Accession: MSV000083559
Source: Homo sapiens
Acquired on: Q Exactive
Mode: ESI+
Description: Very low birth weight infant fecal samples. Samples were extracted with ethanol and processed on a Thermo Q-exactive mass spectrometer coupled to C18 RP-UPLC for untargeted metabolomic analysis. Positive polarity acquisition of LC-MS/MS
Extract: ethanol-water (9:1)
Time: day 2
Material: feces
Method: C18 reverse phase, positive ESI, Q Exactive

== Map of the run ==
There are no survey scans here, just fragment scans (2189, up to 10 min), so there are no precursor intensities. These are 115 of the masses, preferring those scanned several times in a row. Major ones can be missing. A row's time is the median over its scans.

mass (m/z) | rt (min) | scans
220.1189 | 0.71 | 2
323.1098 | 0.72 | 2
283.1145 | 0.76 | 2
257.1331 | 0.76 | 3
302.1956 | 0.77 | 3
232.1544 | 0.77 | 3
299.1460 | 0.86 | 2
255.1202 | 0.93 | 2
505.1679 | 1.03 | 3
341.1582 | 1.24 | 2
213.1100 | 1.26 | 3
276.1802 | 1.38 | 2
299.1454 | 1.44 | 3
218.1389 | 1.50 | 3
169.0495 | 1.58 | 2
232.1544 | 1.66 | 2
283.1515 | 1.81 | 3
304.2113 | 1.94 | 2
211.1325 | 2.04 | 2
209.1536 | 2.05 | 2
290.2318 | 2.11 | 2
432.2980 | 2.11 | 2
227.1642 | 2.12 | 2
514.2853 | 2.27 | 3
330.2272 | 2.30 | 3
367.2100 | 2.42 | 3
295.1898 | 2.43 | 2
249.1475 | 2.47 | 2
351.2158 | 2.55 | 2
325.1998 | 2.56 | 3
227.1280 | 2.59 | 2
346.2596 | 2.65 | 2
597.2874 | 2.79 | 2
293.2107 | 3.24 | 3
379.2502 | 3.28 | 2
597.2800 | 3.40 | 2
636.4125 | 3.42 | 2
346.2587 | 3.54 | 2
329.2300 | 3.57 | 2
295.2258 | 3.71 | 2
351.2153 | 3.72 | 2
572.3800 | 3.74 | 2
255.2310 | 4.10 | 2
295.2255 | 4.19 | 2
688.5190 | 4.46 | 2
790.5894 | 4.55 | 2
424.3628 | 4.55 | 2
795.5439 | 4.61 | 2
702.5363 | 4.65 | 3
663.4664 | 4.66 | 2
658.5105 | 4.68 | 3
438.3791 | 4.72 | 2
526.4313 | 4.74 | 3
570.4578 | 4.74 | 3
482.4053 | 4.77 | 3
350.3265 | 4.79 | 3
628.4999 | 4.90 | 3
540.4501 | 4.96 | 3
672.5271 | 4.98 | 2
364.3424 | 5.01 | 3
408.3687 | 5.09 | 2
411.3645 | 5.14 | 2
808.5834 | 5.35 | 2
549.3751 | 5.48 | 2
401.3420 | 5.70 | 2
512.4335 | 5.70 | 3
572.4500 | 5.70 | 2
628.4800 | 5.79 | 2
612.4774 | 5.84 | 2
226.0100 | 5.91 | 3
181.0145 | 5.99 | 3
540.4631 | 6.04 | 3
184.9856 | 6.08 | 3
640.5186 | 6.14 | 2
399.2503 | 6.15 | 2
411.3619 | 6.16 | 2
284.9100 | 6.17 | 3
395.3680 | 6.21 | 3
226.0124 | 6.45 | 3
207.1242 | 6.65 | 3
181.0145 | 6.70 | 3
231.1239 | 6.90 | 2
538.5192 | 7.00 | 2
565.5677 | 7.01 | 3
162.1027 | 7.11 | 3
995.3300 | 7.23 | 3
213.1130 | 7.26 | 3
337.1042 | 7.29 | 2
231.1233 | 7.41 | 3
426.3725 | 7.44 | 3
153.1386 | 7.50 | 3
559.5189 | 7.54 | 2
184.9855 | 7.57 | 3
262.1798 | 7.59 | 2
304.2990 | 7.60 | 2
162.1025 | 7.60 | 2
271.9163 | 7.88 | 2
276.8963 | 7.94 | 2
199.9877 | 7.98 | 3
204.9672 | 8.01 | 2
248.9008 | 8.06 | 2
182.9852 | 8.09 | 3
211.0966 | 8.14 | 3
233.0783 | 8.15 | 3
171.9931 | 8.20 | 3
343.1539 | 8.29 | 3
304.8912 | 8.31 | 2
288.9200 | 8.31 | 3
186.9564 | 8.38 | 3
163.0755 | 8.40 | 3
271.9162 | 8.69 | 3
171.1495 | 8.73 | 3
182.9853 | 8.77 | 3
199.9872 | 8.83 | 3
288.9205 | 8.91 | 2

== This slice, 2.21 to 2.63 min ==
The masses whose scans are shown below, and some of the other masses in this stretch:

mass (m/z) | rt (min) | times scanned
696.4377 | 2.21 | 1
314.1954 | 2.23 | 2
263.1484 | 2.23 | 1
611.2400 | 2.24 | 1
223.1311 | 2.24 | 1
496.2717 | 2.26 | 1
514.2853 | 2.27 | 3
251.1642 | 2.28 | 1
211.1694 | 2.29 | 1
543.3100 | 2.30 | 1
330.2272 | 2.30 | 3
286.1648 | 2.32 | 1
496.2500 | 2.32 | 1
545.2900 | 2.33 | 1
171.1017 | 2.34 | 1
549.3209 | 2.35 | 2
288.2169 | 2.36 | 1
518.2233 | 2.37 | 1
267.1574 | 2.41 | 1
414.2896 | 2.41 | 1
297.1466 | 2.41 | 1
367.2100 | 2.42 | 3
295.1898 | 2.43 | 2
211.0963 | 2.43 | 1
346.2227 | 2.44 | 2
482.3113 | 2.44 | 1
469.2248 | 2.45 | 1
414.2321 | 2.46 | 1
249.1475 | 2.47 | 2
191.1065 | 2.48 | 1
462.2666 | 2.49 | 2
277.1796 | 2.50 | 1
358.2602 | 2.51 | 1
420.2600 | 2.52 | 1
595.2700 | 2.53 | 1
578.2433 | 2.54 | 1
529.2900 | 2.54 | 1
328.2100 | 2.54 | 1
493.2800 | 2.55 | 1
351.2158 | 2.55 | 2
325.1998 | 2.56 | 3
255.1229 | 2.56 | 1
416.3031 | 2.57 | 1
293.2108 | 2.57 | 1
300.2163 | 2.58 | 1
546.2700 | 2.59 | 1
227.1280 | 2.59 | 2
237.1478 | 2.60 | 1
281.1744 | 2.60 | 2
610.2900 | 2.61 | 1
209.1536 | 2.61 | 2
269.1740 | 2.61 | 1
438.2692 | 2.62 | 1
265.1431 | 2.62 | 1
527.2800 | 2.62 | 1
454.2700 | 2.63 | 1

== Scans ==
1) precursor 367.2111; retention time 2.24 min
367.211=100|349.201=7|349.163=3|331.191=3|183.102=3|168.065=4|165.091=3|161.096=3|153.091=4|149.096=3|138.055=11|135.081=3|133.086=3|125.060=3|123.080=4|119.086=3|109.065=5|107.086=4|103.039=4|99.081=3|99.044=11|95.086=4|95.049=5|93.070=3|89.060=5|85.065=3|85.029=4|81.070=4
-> Best ion formula, uncertain: C20H31O6+.
Peaks:
m/z 81.070 C6H9+
m/z 85.029 C4H5O2+
m/z 85.065 C5H9O+
m/z 89.060 C4H9O2+
m/z 93.070 C7H9+
m/z 95.049 C6H7O+
m/z 95.086 C7H11+
m/z 99.044 C5H7O2+
m/z 99.081 C6H11O+
m/z 103.039 C4H7O3+
m/z 107.086 C8H11+
m/z 109.065 C7H9O+
m/z 119.086 C9H11+
m/z 123.080 C8H11O+
m/z 125.060 C7H9O2+
m/z 133.086 C6H13O3+
m/z 135.081 C9H11O+
m/z 149.096 C10H13O+
m/z 153.091 C9H13O2+
m/z 161.096 C11H13O+
m/z 165.091 C10H13O2+
m/z 183.102 C10H15O3+
m/z 331.191 C20H27O4+ (2 H2O lost)
m/z 349.201 C20H29O5+ (H2O lost)
m/z 367.211 C20H31O6+ (precursor)

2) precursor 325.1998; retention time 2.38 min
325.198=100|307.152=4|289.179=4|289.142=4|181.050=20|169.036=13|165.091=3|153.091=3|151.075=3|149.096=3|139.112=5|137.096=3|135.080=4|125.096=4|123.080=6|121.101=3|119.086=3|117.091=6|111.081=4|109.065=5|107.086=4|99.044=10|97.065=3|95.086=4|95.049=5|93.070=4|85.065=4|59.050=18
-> Mass differences fit 2 H2O to 289.179. Low-mass fragments fit 119.086 C9H11+, 107.086 C8H11+, 95.086 C7H11+, 93.070 C7H9+, 59.050 C3H7O+.

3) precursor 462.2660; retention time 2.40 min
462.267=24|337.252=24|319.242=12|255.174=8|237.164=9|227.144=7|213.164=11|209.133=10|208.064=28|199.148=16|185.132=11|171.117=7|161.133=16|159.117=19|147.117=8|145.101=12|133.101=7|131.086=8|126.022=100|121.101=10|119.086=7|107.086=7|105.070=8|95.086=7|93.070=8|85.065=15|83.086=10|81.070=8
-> Best ion formula, uncertain: C26H40NO4S+.
Peaks:
m/z 81.070 C6H9+
m/z 83.086 C6H11+
m/z 85.065 C5H9O+
m/z 93.070 C7H9+
m/z 95.086 C7H11+
m/z 105.070 C8H9+
m/z 107.086 C8H11+
m/z 119.086 C9H11+
m/z 126.022 C2H8NO3S+
m/z 131.086 C10H11+
m/z 133.101 C10H13+
m/z 145.101 C11H13+
m/z 147.117 C11H15+
m/z 159.117 C12H15+
m/z 161.133 C12H17+
m/z 171.117 C13H15+
m/z 185.132 C14H17+
m/z 199.148 C15H19+
m/z 208.064 C7H14NO4S+
m/z 209.133 C16H17+
m/z 213.164 C16H21+
m/z 227.144 C16H19O+
m/z 237.164 C18H21+
m/z 255.174 C18H23O+
m/z 319.242 C24H31+
m/z 337.252 C24H33O+
m/z 462.267 C26H40NO4S+ (precursor)

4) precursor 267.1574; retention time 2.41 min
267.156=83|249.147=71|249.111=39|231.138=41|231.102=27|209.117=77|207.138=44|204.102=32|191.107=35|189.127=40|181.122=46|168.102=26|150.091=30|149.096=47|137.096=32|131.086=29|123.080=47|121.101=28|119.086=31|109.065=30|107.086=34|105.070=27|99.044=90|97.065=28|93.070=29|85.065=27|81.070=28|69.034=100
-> Mass differences fit H2O to 249.147. Candidate ion formulas, none certain: C15H23O4+ 0.71. Under C15H23O4+: assigned ions: 249.147 C15H21O3+, 231.138 C15H19O2+, 209.117 C12H17O3+, 207.138 C13H19O2+, 191.107 C12H15O2+, 189.127 C13H17O+, 181.122 C11H17O2+, 149.096 C10H13O+, 137.096 C9H13O+, 131.086 C10H11+, 123.080 C8H11O+, 119.086 C9H11+, 109.065 C7H9O+, 107.086 C8H11+, 105.070 C8H9+, 99.044 C5H7O2+, 97.065 C6H9O+, 93.070 C7H9+, 85.065 C5H9O+, 81.070 C6H9+, 69.034 C4H5O+. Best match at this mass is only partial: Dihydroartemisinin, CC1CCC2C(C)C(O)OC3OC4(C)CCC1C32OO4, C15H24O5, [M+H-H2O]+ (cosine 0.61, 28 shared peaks).

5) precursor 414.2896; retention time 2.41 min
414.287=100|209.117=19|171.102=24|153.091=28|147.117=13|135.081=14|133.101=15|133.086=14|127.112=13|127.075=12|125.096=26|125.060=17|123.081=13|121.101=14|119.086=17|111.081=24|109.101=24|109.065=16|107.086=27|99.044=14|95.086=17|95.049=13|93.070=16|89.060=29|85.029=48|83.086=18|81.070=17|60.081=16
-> Low-mass fragments fit 147.117 C11H15+, 133.101 C10H13+, 119.086 C9H11+, 109.101 C8H13+, 107.086 C8H11+, 95.086 C7H11+, 93.070 C7H9+, 89.060 C4H9O2+, 85.029 C4H5O2+, 83.086 C6H11+, 81.070 C6H9+, 60.081 C3H10N+. Commonly read as 89.060 (polyethylene glycol unit), 85.029 (the acylcarnitine marker), though other structures fit.

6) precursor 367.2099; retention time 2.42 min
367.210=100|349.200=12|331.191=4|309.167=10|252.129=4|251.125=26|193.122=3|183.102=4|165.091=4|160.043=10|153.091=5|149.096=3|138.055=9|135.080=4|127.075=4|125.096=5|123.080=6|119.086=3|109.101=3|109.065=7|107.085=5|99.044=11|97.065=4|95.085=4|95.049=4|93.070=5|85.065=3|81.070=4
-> Reads as magnesium adduct ion (MgC16H36O5Cl+).

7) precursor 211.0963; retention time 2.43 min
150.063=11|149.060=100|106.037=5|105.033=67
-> Tentatively 2-(2-Hydroxyethoxy)ethyl benzoate, O=C(OCCOCCO)c1ccccc1 or a related isomer (C11H14O4, [M+H]+). Likely class: Benzene and substituted derivatives.
Structure candidates for C11H14O4 [M+H]+, most likely first:
2-(2-Hydroxyethoxy)ethyl benzoate, O=C(OCCOCCO)c1ccccc1, p=0.44
other, p=0.56
Peaks:
m/z 105.033 C7H5O+
m/z 149.060 C9H9O2+ (C2H6O2 lost)

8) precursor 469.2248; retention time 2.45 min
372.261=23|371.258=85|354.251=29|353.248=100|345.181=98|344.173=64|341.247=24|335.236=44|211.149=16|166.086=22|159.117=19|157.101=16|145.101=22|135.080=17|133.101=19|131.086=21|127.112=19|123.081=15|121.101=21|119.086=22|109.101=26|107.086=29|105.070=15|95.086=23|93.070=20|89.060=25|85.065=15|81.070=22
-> Best ion formula, uncertain: C24H37O7S+. Likely class: Steroids and steroid derivatives.
Peaks:
m/z 81.070 C6H9+
m/z 85.065 C5H9O+
m/z 93.070 C7H9+
m/z 95.086 C7H11+
m/z 105.070 C8H9+
m/z 107.086 C8H11+
m/z 109.101 C8H13+
m/z 119.086 C9H11+
m/z 123.081 C8H11O+
m/z 127.112 C8H15O+
m/z 131.086 C10H11+
m/z 133.101 C10H13+
m/z 135.080 C9H11O+
m/z 145.101 C11H13+
m/z 157.101 C12H13+
m/z 159.117 C12H15+
m/z 211.149 C16H19+
m/z 341.247 C23H33O2+
m/z 371.258 C24H35O3+ (H2O4S lost)

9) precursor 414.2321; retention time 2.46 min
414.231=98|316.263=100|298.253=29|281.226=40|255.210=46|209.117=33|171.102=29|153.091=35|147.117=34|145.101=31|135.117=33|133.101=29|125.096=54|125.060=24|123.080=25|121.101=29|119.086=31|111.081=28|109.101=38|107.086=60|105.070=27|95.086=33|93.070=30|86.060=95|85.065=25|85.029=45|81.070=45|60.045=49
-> Low-mass fragments fit 147.117 C11H15+, 145.101 C11H13+, 135.117 C10H15+, 133.101 C10H13+, 119.086 C9H11+, 109.101 C8H13+, 107.086 C8H11+, 105.070 C8H9+, 95.086 C7H11+, 93.070 C7H9+, 86.060 C4H8NO+, 85.029 C4H5O2+, 81.070 C6H9+, 60.045 C2H6NO+. Candidate ion formulas, none certain: C21H36NO5S+ 0.33.

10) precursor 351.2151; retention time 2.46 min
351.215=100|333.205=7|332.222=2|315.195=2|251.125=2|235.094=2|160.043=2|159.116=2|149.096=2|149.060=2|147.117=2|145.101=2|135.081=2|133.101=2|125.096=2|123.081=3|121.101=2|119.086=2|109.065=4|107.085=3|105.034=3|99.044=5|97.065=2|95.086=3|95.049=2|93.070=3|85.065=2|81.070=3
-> Likely formula C18H32O5 ([M+Na]+, ion C18H32NaO5+). A better scan would help confirm this.
Peaks:
m/z 81.070 C6H9+
m/z 85.065 C5H9O+
m/z 93.070 C7H9+
m/z 95.049 C6H7O+
m/z 95.086 C7H11+
m/z 97.065 C6H9O+
m/z 99.044 C5H7O2+
m/z 105.034 C7H5O+
m/z 107.085 C8H11+
m/z 109.065 C7H9O+
m/z 119.086 C9H11+
m/z 123.081 C8H11O+
m/z 125.096 C8H13O+
m/z 133.101 C10H13+
m/z 135.081 C9H11O+
m/z 145.101 C11H13+
m/z 147.117 C11H15+
m/z 149.060 C9H9O2+
m/z 149.096 C10H13O+
m/z 159.116 C12H15+
m/z 235.094 C11H16NaO4+
m/z 251.125 C12H20NaO4+
m/z 333.205 C18H30NaO4+ (H2O lost)
m/z 351.215 C18H32NaO5+ (precursor)

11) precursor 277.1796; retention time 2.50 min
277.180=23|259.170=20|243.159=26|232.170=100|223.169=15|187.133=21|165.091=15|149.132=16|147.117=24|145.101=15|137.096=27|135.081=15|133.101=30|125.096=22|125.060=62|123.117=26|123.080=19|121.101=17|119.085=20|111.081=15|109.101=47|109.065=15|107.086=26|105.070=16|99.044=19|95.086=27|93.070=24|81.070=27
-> Mass differences fit H2O to 259.170. Low-mass fragments fit 149.132 C11H17+, 147.117 C11H15+, 145.101 C11H13+, 133.101 C10H13+, 123.117 C9H15+, 119.085 C9H11+, 109.101 C8H13+, 107.086 C8H11+, 105.070 C8H9+, 95.086 C7H11+, 93.070 C7H9+, 81.070 C6H9+.

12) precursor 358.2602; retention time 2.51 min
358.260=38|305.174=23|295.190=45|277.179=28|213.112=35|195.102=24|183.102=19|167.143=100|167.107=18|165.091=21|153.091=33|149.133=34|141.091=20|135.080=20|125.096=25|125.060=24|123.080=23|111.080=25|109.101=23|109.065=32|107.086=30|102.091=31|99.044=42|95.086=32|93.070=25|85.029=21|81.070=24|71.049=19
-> Best ion formula, uncertain: C19H36NO5+.
Peaks:
m/z 71.049 C4H7O+
m/z 81.070 C6H9+
m/z 85.029 C4H5O2+
m/z 93.070 C7H9+
m/z 95.086 C7H11+
m/z 99.044 C5H7O2+
m/z 107.086 C8H11+
m/z 109.065 C7H9O+
m/z 109.101 C8H13+
m/z 111.080 C7H11O+
m/z 123.080 C8H11O+
m/z 125.060 C7H9O2+
m/z 125.096 C8H13O+
m/z 135.080 C9H11O+
m/z 141.091 C8H13O2+
m/z 149.133 C11H17+
m/z 153.091 C9H13O2+
m/z 165.091 C10H13O2+
m/z 167.107 C10H15O2+
m/z 167.143 C11H19O+
m/z 183.102 C10H15O3+
m/z 195.102 C11H15O3+
m/z 213.112 C11H17O4+
m/z 277.179 C17H25O3+
m/z 295.190 C17H27O4+
m/z 358.260 C19H36NO5+ (precursor)

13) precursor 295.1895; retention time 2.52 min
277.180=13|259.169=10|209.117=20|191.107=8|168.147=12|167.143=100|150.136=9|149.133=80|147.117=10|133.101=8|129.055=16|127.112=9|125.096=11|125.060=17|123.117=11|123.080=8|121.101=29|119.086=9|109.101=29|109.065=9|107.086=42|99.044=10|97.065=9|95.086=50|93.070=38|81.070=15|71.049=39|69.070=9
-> Likely formula C17H26O4 ([M+H]+, ion C17H27O4+).
Peaks:
m/z 69.070 C5H9+
m/z 71.049 C4H7O+
m/z 81.070 C6H9+
m/z 93.070 C7H9+
m/z 95.086 C7H11+
m/z 97.065 C6H9O+
m/z 99.044 C5H7O2+
m/z 107.086 C8H11+
m/z 109.065 C7H9O+
m/z 109.101 C8H13+
m/z 119.086 C9H11+
m/z 123.080 C8H11O+
m/z 123.117 C9H15+
m/z 125.060 C7H9O2+
m/z 125.096 C8H13O+
m/z 127.112 C8H15O+
m/z 129.055 C6H9O3+
m/z 133.101 C10H13+
m/z 147.117 C11H15+
m/z 149.133 C11H17+
m/z 167.143 C11H19O+
m/z 191.107 C12H15O2+
m/z 209.117 C12H17O3+ (C5H10O lost)
m/z 259.169 C17H23O2+ (2 H2O lost)
m/z 277.180 C17H25O3+ (H2O lost)

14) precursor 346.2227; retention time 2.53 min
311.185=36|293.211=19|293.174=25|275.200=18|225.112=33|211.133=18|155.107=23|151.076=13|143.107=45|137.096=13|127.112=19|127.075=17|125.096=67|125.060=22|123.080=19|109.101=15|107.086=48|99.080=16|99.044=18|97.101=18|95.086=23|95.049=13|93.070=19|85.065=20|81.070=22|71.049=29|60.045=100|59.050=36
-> Best ion formula, uncertain: C17H32NO6+.
Peaks:
m/z 59.050 C3H7O+
m/z 71.049 C4H7O+
m/z 81.070 C6H9+
m/z 85.065 C5H9O+
m/z 93.070 C7H9+
m/z 95.049 C6H7O+
m/z 95.086 C7H11+
m/z 97.101 C7H13+
m/z 99.044 C5H7O2+
m/z 99.080 C6H11O+
m/z 107.086 C8H11+
m/z 109.101 C8H13+
m/z 123.080 C8H11O+
m/z 125.060 C7H9O2+
m/z 125.096 C8H13O+
m/z 127.075 C7H11O2+
m/z 127.112 C8H15O+
m/z 137.096 C9H13O+
m/z 143.107 C8H15O2+
m/z 151.076 C9H11O2+
m/z 155.107 C9H15O2+
m/z 211.133 C12H19O3+
m/z 293.174 C17H25O4+ (2 H2O + NH3 lost)
m/z 311.185 C17H27O5+ (H2O + NH3 lost)

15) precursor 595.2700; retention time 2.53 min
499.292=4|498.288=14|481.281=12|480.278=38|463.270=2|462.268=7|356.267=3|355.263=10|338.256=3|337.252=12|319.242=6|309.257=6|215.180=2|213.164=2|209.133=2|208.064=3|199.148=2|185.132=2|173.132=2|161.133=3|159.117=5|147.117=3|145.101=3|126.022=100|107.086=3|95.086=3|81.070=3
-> Best ion formula, uncertain: C26H47N2O9S2+. This ion alone may not settle the call.
Peaks:
m/z 126.022 C2H8NO3S+
m/z 159.117 C12H15+
m/z 309.257 C23H33+
m/z 355.263 C24H35O2+
m/z 498.288 C26H44NO6S+ (H3NO3S lost)

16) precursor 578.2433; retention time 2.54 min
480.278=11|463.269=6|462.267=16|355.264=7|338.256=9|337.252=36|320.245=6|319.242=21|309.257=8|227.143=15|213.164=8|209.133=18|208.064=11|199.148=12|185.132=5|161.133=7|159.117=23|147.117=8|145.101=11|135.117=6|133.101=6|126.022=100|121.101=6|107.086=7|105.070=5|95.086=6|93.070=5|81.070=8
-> Tentatively 3-Sulfocholyltaurine, CC(CCC(=O)NCCS(=O)(=O)O)C1CCC2C3C(O)CC4CC(OS(=O)(=O)O)CCC4(C)C3CC(O)C12C or a related isomer (C26H45NO10S2, [M+H-H2O]+). Likely class: Steroids and steroid derivatives.
Structure candidates, most likely first:
3-Sulfocholyltaurine, CC(CCC(=O)NCCS(=O)(=O)O)C1CCC2C3C(O)CC4CC(OS(=O)(=O)O)CCC4(C)C3CC(O)C12C as [M+H-H2O]+, p=0.20
CC(CCC(=O)NCCS(=O)(=O)O)C1CCC2C3C(OS(=O)(=O)O)CC4CC(O)CCC4(C)C3CC(O)C12C as [M+H-H2O]+, p=0.07
CC(CCC(=O)NCCS(=O)(=O)O)C1CCC2C3C(O)C=C4CC(OS(=O)(=O)O)CCC4(C)C3CCC12C as [M+H]+, p=0.06
other, p=0.67
Peaks:
m/z 81.070 C6H9+
m/z 93.070 C7H9+
m/z 95.086 C7H11+
m/z 105.070 C8H9+
m/z 107.086 C8H11+
m/z 126.022 C2H8NO3S+
m/z 133.101 C10H13+
m/z 135.117 C10H15+
m/z 145.101 C11H13+
m/z 147.117 C11H15+
m/z 159.117 C12H15+
m/z 161.133 C12H17+
m/z 185.132 C14H17+
m/z 199.148 C15H19+
m/z 208.064 C7H14NO4S+
m/z 209.133 C16H17+
m/z 213.164 C16H21+
m/z 227.143 C16H19O+
m/z 309.257 C23H33+
m/z 319.242 C24H31+
m/z 337.252 C24H33O+
m/z 355.264 C24H35O2+
m/z 462.267 C22H40NO9+
m/z 480.278 C26H42NO5S+ (H2O4S lost)

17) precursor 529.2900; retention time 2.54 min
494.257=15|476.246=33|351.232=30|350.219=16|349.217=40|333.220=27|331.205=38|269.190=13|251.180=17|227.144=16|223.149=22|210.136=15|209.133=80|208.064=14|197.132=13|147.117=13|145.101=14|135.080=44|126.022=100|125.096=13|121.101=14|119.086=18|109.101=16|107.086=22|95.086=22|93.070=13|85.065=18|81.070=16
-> Low-mass fragments fit 147.117 C11H15+, 145.101 C11H13+, 119.086 C9H11+, 109.101 C8H13+, 107.086 C8H11+, 95.086 C7H11+, 93.070 C7H9+, 81.070 C6H9+. Candidate ion formulas, none certain: C29H41N2O7+ 0.12.

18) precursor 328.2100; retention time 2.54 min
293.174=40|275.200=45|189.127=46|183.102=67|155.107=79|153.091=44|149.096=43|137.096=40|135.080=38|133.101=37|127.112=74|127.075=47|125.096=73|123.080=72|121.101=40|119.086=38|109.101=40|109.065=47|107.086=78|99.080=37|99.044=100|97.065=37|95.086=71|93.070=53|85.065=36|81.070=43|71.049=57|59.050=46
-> Mass differences fit H2O + NH3 to 293.174. Low-mass fragments fit 133.101 C10H13+, 119.086 C9H11+, 109.101 C8H13+, 107.086 C8H11+, 95.086 C7H11+, 93.070 C7H9+, 81.070 C6H9+, 59.050 C3H7O+. Candidate ion formulas, none certain: C17H30NO5+ 0.25. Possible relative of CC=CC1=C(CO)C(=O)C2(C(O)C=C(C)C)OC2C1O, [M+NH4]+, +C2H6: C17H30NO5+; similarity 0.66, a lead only.

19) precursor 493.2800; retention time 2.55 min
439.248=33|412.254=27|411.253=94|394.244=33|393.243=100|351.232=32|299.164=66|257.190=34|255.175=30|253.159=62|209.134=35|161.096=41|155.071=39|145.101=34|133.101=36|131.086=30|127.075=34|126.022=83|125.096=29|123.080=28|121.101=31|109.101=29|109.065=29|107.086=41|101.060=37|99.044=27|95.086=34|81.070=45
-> Likely formula C27H40O8 ([M+H]+, ion C27H41O8+).
Peaks:
m/z 81.070 C6H9+
m/z 95.086 C7H11+
m/z 99.044 C5H7O2+
m/z 101.060 C5H9O2+
m/z 107.086 C8H11+
m/z 109.065 C7H9O+
m/z 109.101 C8H13+
m/z 123.080 C8H11O+
m/z 125.096 C8H13O+
m/z 127.075 C7H11O2+
m/z 131.086 C10H11+
m/z 133.101 C10H13+
m/z 145.101 C11H13+
m/z 155.071 C8H11O3+
m/z 161.096 C11H13O+
m/z 253.159 C18H21O+
m/z 255.175 C18H23O+
m/z 257.190 C18H25O+
m/z 299.164 C19H23O3+
m/z 351.232 C24H31O2+
m/z 393.243 C26H33O3+
m/z 411.253 C26H35O4+
m/z 439.248 C27H35O5+ (3 H2O lost)

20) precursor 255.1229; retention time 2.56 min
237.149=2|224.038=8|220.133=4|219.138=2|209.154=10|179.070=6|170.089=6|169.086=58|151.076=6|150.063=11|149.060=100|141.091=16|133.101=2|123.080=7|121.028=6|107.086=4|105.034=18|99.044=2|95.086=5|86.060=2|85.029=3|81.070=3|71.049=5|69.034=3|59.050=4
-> [M+H]+ of C13H18O5; best candidate, uncertain: 2-[2-(2-hydroxyethoxy)ethoxy]ethyl benzoate, O=C(OCCOCCOCCO)c1ccccc1. Likely class: Benzene and substituted derivatives.
Structure candidates for C13H18O5 [M+H]+, most likely first:
2-[2-(2-hydroxyethoxy)ethoxy]ethyl benzoate, O=C(OCCOCCOCCO)c1ccccc1, p=0.60
other, p=0.40
Peaks:
m/z 59.050 C3H7O+
m/z 71.049 C4H7O+
m/z 95.086 C7H11+
m/z 105.034 C7H5O+
m/z 121.028 C7H5O2+
m/z 123.080 C8H11O+
m/z 141.091 C8H13O2+
m/z 149.060 C9H9O2+
m/z 151.076 C9H11O2+
m/z 169.086 C9H13O3+ (C4H6O2 lost)
m/z 179.070 C10H11O3+ (C3H8O2 lost)

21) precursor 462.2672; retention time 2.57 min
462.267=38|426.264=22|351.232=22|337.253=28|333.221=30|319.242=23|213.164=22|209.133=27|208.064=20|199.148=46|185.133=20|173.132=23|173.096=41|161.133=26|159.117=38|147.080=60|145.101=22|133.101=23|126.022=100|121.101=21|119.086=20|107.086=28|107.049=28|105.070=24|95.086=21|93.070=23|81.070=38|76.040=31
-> Best ion formula, uncertain: C26H40NO4S+. Possibly formed in the source.
Peaks:
m/z 76.040 C2H6NO2+
m/z 81.070 C6H9+
m/z 93.070 C7H9+
m/z 95.086 C7H11+
m/z 105.070 C8H9+
m/z 107.049 C7H7O+
m/z 107.086 C8H11+
m/z 119.086 C9H11+
m/z 126.022 C2H8NO3S+
m/z 133.101 C10H13+
m/z 145.101 C11H13+
m/z 147.080 C10H11O+
m/z 159.117 C12H15+
m/z 161.133 C12H17+
m/z 173.096 C12H13O+
m/z 173.132 C13H17+
m/z 185.133 C14H17+
m/z 199.148 C15H19+
m/z 208.064 C7H14NO4S+
m/z 209.133 C16H17+
m/z 213.164 C16H21+
m/z 319.242 C24H31+
m/z 333.221 C24H29O+
m/z 337.253 C24H33O+
m/z 351.232 C24H31O2+
m/z 426.264 C26H36NO4+
m/z 462.267 C26H40NO4S+ (precursor)

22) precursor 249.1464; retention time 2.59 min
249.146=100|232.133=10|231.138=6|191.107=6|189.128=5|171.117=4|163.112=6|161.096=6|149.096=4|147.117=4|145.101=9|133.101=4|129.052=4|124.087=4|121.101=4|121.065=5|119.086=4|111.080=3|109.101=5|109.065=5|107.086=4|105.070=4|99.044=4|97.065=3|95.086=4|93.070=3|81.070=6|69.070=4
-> Likely formula C13H22O3 ([M+Na]+, ion C13H22NaO3+). A better scan would help confirm this.
Peaks:
m/z 69.070 C5H9+
m/z 81.070 C6H9+
m/z 93.070 C7H9+
m/z 95.086 C7H11+
m/z 97.065 C6H9O+
m/z 99.044 C5H7O2+
m/z 105.070 C8H9+
m/z 107.086 C8H11+
m/z 109.065 C7H9O+
m/z 109.101 C8H13+
m/z 111.080 C7H11O+
m/z 119.086 C9H11+
m/z 121.065 C8H9O+
m/z 129.052 C4H10NaO3+
m/z 133.101 C10H13+
m/z 145.101 C11H13+
m/z 147.117 C11H15+
m/z 149.096 C10H13O+
m/z 161.096 C11H13O+
m/z 163.112 C11H15O+
m/z 171.117 C13H15+
m/z 189.128 C13H17O+
m/z 249.146 C13H22NaO3+ (precursor)

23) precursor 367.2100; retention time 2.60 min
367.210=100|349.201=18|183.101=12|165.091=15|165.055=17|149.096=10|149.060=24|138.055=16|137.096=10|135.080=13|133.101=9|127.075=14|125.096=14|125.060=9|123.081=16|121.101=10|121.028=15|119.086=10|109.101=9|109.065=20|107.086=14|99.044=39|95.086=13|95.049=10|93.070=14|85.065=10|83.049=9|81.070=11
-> Likely formula C20H30O6 ([M+H]+, ion C20H31O6+). A better scan would help confirm this.
Peaks:
m/z 81.070 C6H9+
m/z 83.049 C5H7O+
m/z 85.065 C5H9O+
m/z 93.070 C7H9+
m/z 95.049 C6H7O+
m/z 95.086 C7H11+
m/z 99.044 C5H7O2+
m/z 107.086 C8H11+
m/z 109.065 C7H9O+
m/z 109.101 C8H13+
m/z 119.086 C9H11+
m/z 121.028 C7H5O2+
m/z 123.081 C8H11O+
m/z 125.060 C7H9O2+
m/z 125.096 C8H13O+
m/z 127.075 C7H11O2+
m/z 133.101 C10H13+
m/z 135.080 C9H11O+
m/z 137.096 C9H13O+
m/z 149.060 C9H9O2+
m/z 149.096 C10H13O+
m/z 165.055 C9H9O3+
m/z 165.091 C10H13O2+
m/z 183.101 C10H15O3+
m/z 349.201 C20H29O5+ (H2O lost)
m/z 367.210 C20H31O6+ (precursor)

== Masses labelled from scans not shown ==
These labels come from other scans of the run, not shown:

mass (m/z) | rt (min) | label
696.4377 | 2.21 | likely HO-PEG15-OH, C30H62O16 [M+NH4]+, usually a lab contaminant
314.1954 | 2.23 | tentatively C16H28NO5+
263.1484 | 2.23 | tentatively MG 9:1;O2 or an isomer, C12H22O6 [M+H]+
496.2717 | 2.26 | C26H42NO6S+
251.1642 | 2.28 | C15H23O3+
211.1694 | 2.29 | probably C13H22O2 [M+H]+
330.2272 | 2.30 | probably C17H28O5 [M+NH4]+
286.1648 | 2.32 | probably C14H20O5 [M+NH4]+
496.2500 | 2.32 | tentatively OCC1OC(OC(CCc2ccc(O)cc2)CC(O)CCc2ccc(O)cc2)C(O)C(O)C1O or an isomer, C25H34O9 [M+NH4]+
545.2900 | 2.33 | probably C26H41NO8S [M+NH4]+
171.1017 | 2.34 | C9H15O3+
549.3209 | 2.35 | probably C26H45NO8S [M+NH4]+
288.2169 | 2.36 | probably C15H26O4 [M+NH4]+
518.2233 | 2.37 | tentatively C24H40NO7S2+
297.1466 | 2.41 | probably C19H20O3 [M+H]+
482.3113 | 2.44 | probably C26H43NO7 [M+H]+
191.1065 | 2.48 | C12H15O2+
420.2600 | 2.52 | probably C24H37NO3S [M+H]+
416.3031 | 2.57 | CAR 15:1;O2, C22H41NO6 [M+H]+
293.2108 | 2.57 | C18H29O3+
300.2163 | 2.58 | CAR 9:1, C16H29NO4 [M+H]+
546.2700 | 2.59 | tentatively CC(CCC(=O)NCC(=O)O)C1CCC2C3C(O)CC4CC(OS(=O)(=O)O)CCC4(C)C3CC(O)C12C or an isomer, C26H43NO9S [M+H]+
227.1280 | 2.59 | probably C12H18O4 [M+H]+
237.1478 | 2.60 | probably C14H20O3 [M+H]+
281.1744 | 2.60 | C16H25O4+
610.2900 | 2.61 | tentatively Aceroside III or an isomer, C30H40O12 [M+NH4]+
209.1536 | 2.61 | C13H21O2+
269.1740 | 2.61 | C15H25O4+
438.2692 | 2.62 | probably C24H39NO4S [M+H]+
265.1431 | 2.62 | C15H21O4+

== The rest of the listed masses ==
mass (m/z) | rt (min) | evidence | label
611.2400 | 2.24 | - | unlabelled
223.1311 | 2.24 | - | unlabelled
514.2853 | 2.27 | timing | probably [M+H-H2O]+ of the molecule that gives 549.3209 (C26H45NO8S)
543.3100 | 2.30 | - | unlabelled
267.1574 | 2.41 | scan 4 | unlabelled
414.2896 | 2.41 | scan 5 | unlabelled
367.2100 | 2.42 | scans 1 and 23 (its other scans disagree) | probably C20H30O6 [M+H]+
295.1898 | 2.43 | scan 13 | probably C17H26O4 [M+H]+
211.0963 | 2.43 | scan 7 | tentatively 2-(2-Hydroxyethoxy)ethyl benzoate or an isomer, C11H14O4 [M+H]+, usually a lab contaminant
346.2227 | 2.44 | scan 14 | tentatively C17H32NO6+
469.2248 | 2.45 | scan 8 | tentatively C24H37O7S+
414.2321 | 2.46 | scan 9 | unlabelled
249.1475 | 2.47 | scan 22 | probably C13H22O3 [M+Na]+
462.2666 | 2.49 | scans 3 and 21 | tentatively C26H40NO4S+
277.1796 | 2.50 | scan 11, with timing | probably [M+H-H2O]+ of the molecule that gives 295.1898 (C17H26O4)
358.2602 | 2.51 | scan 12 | tentatively C19H36NO5+
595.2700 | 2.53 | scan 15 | tentatively C26H47N2O9S2+
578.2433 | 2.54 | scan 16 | tentatively 3-Sulfocholyltaurine or an isomer, C26H45NO10S2 [M+H-H2O]+
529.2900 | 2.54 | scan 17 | unlabelled
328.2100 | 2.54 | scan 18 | unlabelled
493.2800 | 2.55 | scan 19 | probably C27H40O8 [M+H]+
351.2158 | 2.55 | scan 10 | probably C18H32O5 [M+Na]+
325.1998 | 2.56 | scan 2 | unlabelled
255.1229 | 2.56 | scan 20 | tentatively 2-[2-(2-hydroxyethoxy)ethoxy]ethyl benzoate, C13H18O5 [M+H]+, usually a lab contaminant
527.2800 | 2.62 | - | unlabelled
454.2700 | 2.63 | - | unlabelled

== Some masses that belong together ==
- At 2.35 min, 2 masses probably come from one molecule, C26H45NO8S: 549.3209 [M+NH4]+ and 514.2853 [M+H-H2O]+.
- At 2.43 min, 2 masses probably come from one molecule, C17H26O4: 295.1898 [M+H]+ and 277.1796 [M+H-H2O]+.